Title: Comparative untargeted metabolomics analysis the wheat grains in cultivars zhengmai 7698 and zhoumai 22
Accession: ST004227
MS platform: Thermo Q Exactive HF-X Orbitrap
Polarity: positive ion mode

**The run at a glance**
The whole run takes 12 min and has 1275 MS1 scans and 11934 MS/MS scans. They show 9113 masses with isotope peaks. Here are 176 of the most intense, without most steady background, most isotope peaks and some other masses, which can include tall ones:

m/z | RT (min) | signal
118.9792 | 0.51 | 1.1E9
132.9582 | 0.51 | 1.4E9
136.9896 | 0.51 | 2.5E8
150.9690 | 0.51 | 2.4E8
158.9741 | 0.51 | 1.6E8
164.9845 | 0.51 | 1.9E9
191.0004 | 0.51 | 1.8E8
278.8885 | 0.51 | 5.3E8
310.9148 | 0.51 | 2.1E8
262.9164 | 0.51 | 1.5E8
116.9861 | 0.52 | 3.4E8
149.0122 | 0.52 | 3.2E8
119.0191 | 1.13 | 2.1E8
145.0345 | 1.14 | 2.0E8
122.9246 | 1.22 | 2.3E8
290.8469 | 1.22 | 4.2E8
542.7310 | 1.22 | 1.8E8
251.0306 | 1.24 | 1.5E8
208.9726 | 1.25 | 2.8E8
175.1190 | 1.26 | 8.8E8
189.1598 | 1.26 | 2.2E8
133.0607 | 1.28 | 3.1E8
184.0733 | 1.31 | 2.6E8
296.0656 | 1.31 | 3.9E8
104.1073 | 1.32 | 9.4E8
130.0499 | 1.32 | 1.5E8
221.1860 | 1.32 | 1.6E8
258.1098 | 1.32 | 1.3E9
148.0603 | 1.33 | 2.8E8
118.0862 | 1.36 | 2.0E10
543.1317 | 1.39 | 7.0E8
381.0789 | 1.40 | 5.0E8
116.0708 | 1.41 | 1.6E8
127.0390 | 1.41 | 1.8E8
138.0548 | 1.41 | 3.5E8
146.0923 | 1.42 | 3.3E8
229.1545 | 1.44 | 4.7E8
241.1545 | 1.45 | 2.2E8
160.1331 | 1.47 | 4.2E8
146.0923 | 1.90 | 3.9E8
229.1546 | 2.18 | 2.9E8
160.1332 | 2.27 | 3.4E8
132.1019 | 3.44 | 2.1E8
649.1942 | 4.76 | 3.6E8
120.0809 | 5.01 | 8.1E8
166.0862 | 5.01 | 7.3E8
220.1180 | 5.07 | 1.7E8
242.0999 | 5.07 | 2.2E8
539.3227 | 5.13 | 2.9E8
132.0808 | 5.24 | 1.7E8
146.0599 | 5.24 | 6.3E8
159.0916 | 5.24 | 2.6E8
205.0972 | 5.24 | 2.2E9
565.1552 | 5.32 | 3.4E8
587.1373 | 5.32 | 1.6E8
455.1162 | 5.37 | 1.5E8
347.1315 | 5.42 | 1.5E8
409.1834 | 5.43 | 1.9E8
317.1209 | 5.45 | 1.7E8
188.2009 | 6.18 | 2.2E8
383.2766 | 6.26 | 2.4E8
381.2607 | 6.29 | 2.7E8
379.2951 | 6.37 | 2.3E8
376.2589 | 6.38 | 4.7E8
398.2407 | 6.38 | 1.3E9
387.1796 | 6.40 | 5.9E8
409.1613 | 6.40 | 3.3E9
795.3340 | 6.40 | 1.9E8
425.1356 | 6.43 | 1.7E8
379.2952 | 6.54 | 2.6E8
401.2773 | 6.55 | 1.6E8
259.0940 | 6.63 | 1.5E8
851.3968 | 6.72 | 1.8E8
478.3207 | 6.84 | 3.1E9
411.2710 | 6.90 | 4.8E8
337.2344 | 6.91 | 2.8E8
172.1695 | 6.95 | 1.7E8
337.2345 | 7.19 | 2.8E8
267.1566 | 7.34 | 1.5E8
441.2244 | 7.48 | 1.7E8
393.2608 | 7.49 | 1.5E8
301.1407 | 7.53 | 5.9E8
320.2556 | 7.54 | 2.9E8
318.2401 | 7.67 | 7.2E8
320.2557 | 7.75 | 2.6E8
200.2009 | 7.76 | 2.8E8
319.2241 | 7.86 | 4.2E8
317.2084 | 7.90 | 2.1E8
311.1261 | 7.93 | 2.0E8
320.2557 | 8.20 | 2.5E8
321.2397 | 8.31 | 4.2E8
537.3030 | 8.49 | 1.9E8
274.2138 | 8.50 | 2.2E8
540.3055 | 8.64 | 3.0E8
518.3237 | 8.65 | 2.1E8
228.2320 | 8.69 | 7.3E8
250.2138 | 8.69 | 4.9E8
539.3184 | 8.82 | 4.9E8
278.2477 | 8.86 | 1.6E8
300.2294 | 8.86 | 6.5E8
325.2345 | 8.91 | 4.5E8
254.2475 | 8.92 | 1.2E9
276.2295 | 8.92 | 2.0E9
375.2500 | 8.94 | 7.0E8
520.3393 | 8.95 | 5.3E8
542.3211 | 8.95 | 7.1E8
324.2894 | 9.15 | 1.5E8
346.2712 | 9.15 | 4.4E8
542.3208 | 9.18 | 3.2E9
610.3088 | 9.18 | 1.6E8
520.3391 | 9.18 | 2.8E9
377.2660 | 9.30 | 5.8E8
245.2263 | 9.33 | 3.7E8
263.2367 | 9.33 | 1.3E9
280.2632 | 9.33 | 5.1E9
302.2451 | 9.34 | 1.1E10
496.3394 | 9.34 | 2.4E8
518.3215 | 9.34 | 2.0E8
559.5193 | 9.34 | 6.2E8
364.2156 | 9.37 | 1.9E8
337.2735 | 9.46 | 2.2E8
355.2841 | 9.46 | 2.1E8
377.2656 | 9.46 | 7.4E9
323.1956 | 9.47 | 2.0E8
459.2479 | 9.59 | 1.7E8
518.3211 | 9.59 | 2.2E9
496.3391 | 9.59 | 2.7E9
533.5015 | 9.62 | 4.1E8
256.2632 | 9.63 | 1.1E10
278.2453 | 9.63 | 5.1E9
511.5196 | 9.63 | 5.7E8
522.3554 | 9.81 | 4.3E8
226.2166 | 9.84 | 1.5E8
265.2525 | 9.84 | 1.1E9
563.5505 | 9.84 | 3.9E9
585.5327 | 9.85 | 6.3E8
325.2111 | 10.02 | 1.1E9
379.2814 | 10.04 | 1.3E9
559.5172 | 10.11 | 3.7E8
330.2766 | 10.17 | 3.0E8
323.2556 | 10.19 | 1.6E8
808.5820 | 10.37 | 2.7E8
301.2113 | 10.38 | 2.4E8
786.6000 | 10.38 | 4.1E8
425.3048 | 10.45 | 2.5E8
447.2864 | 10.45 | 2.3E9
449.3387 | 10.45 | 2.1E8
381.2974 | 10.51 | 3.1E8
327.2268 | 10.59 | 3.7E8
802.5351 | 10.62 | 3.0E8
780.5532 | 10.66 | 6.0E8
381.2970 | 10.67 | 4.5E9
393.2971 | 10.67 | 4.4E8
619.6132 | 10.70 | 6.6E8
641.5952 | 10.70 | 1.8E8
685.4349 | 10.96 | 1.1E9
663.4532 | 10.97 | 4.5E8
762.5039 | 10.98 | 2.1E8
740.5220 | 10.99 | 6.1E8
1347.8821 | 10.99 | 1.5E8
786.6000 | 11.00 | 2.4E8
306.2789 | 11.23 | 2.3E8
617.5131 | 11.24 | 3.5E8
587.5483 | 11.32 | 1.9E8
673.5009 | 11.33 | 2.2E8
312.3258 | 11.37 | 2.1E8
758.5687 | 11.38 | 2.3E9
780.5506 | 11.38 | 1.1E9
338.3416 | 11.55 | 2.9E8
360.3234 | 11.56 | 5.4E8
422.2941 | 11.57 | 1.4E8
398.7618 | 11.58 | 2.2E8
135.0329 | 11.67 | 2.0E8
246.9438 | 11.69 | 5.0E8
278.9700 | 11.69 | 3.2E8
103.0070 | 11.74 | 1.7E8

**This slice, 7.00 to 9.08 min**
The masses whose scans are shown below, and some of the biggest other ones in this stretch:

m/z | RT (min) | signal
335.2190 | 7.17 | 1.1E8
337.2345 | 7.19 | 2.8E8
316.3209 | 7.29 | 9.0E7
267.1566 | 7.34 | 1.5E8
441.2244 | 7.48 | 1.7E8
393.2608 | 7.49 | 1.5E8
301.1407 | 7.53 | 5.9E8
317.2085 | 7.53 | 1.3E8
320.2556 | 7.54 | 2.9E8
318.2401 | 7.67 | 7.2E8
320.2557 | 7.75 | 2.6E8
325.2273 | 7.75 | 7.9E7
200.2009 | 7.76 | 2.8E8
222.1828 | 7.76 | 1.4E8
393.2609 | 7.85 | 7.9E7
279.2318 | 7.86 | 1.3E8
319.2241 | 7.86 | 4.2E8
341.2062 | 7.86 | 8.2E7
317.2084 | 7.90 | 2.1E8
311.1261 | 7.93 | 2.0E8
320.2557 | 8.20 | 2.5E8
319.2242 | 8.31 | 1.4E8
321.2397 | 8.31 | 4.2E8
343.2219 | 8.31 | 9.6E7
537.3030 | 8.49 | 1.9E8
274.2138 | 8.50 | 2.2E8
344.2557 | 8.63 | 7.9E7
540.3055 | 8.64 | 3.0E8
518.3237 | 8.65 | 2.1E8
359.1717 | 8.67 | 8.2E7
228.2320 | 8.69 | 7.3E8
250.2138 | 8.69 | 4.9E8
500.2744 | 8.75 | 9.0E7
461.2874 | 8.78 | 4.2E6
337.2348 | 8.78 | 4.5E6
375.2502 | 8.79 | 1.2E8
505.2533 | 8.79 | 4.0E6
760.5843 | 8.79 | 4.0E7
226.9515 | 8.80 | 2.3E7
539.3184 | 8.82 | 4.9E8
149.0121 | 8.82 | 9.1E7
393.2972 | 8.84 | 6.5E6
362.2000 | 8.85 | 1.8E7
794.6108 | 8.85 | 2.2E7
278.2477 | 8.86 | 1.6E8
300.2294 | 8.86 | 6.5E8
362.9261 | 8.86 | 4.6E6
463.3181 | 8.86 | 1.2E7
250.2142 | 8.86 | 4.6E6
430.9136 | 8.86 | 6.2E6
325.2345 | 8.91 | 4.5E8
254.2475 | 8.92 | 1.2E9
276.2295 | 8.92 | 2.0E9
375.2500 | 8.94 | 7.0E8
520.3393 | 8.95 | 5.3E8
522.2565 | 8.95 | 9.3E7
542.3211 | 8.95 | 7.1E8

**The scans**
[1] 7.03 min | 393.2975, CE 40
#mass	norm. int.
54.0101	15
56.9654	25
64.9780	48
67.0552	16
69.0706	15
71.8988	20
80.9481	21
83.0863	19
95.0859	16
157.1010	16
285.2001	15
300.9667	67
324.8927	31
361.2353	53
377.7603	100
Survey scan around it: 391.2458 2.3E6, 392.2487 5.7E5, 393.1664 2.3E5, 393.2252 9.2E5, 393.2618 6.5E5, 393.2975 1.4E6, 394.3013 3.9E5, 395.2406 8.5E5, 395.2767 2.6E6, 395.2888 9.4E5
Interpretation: Low-mass fragments fit 95.0859 C7H11+, 83.0863 C6H11+, 69.0706 C5H9+. The spectrum may be mixed.

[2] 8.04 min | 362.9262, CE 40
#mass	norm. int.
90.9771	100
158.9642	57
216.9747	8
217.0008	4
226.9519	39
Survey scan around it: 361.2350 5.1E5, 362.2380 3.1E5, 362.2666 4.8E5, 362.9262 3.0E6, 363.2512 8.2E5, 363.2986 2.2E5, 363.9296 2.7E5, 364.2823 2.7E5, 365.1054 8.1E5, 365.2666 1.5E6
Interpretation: Reads as salt cluster ion. Confidence 0.80.

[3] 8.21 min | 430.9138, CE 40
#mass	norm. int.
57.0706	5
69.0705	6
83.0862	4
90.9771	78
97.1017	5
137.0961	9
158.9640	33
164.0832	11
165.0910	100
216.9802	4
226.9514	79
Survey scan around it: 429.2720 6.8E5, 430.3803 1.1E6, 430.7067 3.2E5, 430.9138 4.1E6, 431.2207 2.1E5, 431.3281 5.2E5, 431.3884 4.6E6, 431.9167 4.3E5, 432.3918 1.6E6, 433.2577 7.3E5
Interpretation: Reads as salt cluster ion. Confidence 0.85. The spectrum may be mixed.

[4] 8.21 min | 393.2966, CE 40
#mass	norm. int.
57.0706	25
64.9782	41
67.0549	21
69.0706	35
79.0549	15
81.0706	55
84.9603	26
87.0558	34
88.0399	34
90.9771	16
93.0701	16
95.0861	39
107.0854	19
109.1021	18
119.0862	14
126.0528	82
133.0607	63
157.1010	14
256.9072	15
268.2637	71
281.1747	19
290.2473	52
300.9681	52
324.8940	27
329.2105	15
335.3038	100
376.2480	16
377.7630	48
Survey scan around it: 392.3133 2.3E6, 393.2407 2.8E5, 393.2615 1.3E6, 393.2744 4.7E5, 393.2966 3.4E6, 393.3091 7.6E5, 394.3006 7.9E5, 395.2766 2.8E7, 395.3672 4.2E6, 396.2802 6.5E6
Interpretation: Low-mass fragments fit 95.0861 C7H11+, 88.0399 C3H6NO2+, 87.0558 C3H7N2O+, 81.0706 C6H9+, 69.0706 C5H9+.

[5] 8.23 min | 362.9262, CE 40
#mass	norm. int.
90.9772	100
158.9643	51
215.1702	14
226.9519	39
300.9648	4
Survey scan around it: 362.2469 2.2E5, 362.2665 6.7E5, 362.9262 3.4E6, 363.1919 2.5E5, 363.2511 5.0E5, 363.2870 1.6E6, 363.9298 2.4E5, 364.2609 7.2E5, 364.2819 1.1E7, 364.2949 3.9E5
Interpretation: Reads as salt cluster ion. Confidence 0.80.

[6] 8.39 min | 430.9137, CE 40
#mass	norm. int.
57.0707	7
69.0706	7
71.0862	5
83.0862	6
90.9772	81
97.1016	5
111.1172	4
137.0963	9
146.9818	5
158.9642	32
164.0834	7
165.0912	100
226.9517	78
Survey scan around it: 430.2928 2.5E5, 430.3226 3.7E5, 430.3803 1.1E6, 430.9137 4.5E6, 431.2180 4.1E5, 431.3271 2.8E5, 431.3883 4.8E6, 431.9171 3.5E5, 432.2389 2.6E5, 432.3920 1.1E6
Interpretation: Reads as salt cluster ion. Confidence 0.85. The spectrum may be mixed.

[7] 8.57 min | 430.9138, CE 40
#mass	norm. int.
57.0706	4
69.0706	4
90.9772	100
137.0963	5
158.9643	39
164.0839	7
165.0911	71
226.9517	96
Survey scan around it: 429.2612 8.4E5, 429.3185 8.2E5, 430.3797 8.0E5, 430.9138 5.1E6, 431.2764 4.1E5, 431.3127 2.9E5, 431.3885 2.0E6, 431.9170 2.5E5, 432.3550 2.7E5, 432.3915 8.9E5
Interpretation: Reads as salt cluster ion. Confidence 0.85.

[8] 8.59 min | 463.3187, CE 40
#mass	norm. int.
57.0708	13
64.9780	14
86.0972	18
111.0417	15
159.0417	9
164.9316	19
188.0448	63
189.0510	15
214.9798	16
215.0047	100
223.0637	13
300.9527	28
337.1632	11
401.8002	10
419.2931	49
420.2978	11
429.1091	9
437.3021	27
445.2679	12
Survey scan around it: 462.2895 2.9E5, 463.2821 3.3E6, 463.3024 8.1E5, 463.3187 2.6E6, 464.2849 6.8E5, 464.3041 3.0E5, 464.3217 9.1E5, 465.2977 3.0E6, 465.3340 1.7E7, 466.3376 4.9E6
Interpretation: Reads as siloxane background ion. A better scan would help confirm this. Confidence 0.93. The spectrum may be mixed.

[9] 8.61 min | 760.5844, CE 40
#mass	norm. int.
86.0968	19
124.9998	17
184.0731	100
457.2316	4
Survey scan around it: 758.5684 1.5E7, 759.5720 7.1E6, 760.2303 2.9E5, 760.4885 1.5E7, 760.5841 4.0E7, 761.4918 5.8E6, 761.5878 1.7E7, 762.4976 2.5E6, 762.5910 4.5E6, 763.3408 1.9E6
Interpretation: PC 34:1, C42H82NO8P, [M+H]+; phosphatidylcholine by its class-specific fragments.

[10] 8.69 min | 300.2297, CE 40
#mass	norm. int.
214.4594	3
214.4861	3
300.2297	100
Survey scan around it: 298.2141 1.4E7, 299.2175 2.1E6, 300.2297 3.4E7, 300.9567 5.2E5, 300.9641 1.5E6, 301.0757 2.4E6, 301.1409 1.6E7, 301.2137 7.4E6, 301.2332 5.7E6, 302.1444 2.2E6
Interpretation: Ion formula C18H31NNaO+; adduct and structure open. Another ion of the same compound would help confirm this.

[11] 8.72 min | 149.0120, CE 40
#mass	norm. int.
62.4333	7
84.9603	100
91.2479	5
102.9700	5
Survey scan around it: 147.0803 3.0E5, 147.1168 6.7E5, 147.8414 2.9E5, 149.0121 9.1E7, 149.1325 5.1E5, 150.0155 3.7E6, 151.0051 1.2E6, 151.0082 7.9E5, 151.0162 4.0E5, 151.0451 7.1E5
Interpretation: Likely calcium adduct ion: CaC3H9O4+. Confidence 0.96.

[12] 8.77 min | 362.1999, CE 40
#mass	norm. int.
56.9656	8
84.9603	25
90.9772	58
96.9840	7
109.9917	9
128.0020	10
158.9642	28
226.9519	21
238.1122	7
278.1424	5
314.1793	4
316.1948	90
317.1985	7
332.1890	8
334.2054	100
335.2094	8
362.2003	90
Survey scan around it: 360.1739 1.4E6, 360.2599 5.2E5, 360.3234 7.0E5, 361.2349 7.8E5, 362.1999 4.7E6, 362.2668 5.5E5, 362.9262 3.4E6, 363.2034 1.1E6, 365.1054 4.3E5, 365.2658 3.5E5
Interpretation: Likely calcium adduct ion: CaC16H35N2O2Cl+. Confidence 0.57.

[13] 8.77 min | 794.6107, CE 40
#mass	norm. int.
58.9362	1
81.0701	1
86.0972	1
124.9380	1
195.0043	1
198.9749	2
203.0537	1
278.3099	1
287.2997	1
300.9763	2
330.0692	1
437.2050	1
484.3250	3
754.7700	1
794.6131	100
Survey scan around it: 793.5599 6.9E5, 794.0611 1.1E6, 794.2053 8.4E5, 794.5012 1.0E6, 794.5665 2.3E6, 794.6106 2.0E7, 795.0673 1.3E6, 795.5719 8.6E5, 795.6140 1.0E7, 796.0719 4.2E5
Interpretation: Tentative composition C44H85NNaO9+. Another ion of the same compound would help confirm this.

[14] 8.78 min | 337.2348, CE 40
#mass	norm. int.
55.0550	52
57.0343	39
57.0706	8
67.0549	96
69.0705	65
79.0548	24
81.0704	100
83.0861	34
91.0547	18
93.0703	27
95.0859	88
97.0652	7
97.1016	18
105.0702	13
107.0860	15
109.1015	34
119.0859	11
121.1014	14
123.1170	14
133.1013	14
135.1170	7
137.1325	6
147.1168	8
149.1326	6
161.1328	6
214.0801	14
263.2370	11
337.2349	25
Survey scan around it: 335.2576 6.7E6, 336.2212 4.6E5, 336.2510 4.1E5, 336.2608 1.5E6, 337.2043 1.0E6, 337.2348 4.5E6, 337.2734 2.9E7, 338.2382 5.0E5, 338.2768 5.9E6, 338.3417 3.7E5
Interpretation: Tentative composition C18H34NaO4+. Confidence 0.53. The spectrum may be mixed.

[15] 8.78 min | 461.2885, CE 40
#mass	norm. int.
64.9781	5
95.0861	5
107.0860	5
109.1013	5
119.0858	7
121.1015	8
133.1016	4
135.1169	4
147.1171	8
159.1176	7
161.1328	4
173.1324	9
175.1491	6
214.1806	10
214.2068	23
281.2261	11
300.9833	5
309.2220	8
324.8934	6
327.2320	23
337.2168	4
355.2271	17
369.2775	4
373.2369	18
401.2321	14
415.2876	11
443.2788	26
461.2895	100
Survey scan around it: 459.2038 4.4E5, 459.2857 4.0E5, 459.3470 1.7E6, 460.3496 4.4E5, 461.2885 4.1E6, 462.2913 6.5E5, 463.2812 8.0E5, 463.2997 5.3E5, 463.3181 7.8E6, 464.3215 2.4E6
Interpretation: Neutral losses: H2O to 443.2788, C6H12O6 to 281.2261. Low-mass fragments fit 173.1324 C13H17+, 159.1176 C12H15+, 147.1171 C11H15+, 121.1015 C9H13+, 119.0858 C9H11+.

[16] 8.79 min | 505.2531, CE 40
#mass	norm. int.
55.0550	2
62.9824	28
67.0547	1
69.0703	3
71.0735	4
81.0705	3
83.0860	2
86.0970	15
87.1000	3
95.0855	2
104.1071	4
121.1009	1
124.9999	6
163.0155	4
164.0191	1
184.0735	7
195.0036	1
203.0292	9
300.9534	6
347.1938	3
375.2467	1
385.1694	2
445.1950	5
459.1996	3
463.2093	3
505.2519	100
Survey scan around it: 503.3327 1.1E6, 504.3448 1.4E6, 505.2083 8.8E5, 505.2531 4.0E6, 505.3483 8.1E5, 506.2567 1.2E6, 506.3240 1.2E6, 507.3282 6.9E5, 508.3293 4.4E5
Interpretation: Low-mass fragments fit 104.1071 C5H14NO+, 86.0970 C5H12N+, 81.0705 C6H9+, 69.0703 C5H9+, 55.0550 C4H7+.

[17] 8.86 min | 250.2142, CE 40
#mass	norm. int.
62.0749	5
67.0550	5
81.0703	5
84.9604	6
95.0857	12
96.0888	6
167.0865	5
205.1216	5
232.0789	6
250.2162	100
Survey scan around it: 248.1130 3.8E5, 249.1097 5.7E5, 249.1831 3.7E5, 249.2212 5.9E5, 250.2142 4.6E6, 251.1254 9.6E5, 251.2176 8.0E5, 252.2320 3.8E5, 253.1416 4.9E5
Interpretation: Ion formula C14H29NNaO+; adduct and structure open. Another ion of the same compound would help confirm this.

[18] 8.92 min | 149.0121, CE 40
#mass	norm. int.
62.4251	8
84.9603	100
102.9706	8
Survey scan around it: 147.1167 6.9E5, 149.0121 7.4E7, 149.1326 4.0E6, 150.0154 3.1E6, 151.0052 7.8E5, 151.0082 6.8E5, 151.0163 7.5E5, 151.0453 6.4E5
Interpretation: Likely calcium adduct ion: CaC3H9O4+. A better scan would help confirm this. Confidence 0.94.

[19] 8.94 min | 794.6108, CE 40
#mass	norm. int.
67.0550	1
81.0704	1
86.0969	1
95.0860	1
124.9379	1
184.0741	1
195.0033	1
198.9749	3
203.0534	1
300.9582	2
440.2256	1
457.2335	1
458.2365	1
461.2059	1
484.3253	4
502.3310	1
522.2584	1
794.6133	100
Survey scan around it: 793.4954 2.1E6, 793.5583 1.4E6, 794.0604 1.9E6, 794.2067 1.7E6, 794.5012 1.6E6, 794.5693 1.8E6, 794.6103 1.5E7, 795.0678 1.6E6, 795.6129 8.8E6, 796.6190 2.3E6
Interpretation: Ion formula C44H85NNaO9+; adduct and structure open. Another ion of the same compound would help confirm this.

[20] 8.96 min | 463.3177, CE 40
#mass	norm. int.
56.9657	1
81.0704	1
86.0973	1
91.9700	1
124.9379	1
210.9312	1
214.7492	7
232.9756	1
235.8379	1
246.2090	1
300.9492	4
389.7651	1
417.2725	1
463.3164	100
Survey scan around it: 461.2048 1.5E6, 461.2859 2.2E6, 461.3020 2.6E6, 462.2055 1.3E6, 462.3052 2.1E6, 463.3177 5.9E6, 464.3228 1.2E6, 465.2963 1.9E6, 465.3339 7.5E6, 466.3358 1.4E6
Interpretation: Low-mass fragments fit 86.0973 C5H12N+, 81.0704 C6H9+.

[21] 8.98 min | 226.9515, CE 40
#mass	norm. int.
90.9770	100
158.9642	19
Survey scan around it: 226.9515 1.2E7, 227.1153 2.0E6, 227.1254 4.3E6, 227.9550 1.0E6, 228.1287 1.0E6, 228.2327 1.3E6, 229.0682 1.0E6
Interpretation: Reads as salt cluster ion. Confidence 0.97.

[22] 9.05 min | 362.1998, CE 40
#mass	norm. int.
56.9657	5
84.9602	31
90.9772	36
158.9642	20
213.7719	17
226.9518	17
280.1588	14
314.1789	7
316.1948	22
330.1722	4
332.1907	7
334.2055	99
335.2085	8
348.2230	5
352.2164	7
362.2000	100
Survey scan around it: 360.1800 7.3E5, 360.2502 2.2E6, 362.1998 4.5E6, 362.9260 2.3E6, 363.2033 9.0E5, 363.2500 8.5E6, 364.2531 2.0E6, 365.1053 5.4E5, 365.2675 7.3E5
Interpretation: Likely calcium adduct ion: CaC16H35N2O2Cl+. Confidence 0.57.

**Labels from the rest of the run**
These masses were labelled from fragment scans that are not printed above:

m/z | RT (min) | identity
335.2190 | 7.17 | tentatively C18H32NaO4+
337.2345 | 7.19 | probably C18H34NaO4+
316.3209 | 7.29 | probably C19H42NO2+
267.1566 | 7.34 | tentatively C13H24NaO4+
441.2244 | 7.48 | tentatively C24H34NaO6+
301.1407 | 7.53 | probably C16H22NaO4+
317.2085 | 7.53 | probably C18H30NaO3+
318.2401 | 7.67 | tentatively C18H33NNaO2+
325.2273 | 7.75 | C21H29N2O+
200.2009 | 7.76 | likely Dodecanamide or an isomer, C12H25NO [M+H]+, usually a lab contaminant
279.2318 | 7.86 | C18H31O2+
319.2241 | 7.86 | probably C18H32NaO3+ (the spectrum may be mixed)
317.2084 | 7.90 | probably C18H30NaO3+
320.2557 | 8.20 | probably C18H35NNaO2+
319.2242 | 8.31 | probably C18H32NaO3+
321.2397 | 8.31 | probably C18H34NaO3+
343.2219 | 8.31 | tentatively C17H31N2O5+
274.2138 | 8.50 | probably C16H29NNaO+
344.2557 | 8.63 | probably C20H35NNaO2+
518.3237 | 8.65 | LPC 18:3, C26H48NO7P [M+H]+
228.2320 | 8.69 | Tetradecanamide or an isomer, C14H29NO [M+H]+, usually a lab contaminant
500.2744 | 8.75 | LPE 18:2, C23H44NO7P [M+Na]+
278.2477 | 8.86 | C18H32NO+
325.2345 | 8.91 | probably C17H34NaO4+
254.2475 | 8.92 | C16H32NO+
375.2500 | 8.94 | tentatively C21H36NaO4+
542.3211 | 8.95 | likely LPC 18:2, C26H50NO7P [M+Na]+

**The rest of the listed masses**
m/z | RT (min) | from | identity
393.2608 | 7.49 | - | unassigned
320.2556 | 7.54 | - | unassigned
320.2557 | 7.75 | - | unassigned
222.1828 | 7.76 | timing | probably [M+Na]+ of the molecule that gives 200.2009 (likely Dodecanamide or an isomer), usually a lab contaminant
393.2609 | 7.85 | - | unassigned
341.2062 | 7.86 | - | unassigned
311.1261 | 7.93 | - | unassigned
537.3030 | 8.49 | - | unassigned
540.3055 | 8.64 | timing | probably [M+Na]+ of the molecule that gives 518.3237 (LPC 18:3)
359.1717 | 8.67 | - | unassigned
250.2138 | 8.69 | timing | probably [M+Na]+ of the molecule that gives 228.2320 (Tetradecanamide or an isomer), usually a lab contaminant
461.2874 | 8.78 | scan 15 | unassigned
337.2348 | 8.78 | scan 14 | tentatively C18H34NaO4+ (the spectrum may be mixed)
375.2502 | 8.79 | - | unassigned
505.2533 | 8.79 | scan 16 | unassigned
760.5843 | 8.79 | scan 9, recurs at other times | PC 34:1, C42H82NO8P [M+H]+ (perhaps background, or a peak's tail)
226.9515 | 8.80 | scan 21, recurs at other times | probably a salt cluster ion (perhaps background, or a peak's tail)
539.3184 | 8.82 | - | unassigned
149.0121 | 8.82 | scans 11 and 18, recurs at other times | probably a calcium adduct ion (perhaps background, or a peak's tail)
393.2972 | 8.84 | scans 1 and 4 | unassigned
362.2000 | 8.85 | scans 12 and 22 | probably a calcium adduct ion
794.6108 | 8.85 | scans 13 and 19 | tentatively C44H85NNaO9+
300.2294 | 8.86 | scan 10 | probably C18H31NNaO+
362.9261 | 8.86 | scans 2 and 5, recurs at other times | probably a salt cluster ion (perhaps background, or a peak's tail)
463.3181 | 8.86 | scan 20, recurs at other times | unassigned (perhaps background, or a peak's tail)
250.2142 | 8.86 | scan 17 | probably C14H29NNaO+
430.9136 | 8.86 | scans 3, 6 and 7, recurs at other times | probably a salt cluster ion (perhaps background, or a peak's tail)
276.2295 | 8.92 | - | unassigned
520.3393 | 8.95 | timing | probably [M+H]+ of the molecule that gives 542.3211 (likely LPC 18:2)
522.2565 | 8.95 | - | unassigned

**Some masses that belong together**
- At 7.76 min, 2 masses probably come from one molecule, likely Dodecanamide or an isomer (C12H25NO), usually a lab contaminant: 200.2009 [M+H]+ and 222.1828 [M+Na]+.
- At 8.65 min, 2 masses probably come from one molecule, LPC 18:3 (C26H48NO7P): 518.3237 [M+H]+ and 540.3055 [M+Na]+.
- At 8.69 min, 2 masses probably come from one molecule, Tetradecanamide or an isomer (C14H29NO), usually a lab contaminant: 228.2320 [M+H]+ and 250.2138 [M+Na]+.
- At 8.95 min, 2 masses probably come from one molecule, likely LPC 18:2 (C26H50NO7P): 542.3211 [M+Na]+ and 520.3393 [M+H]+.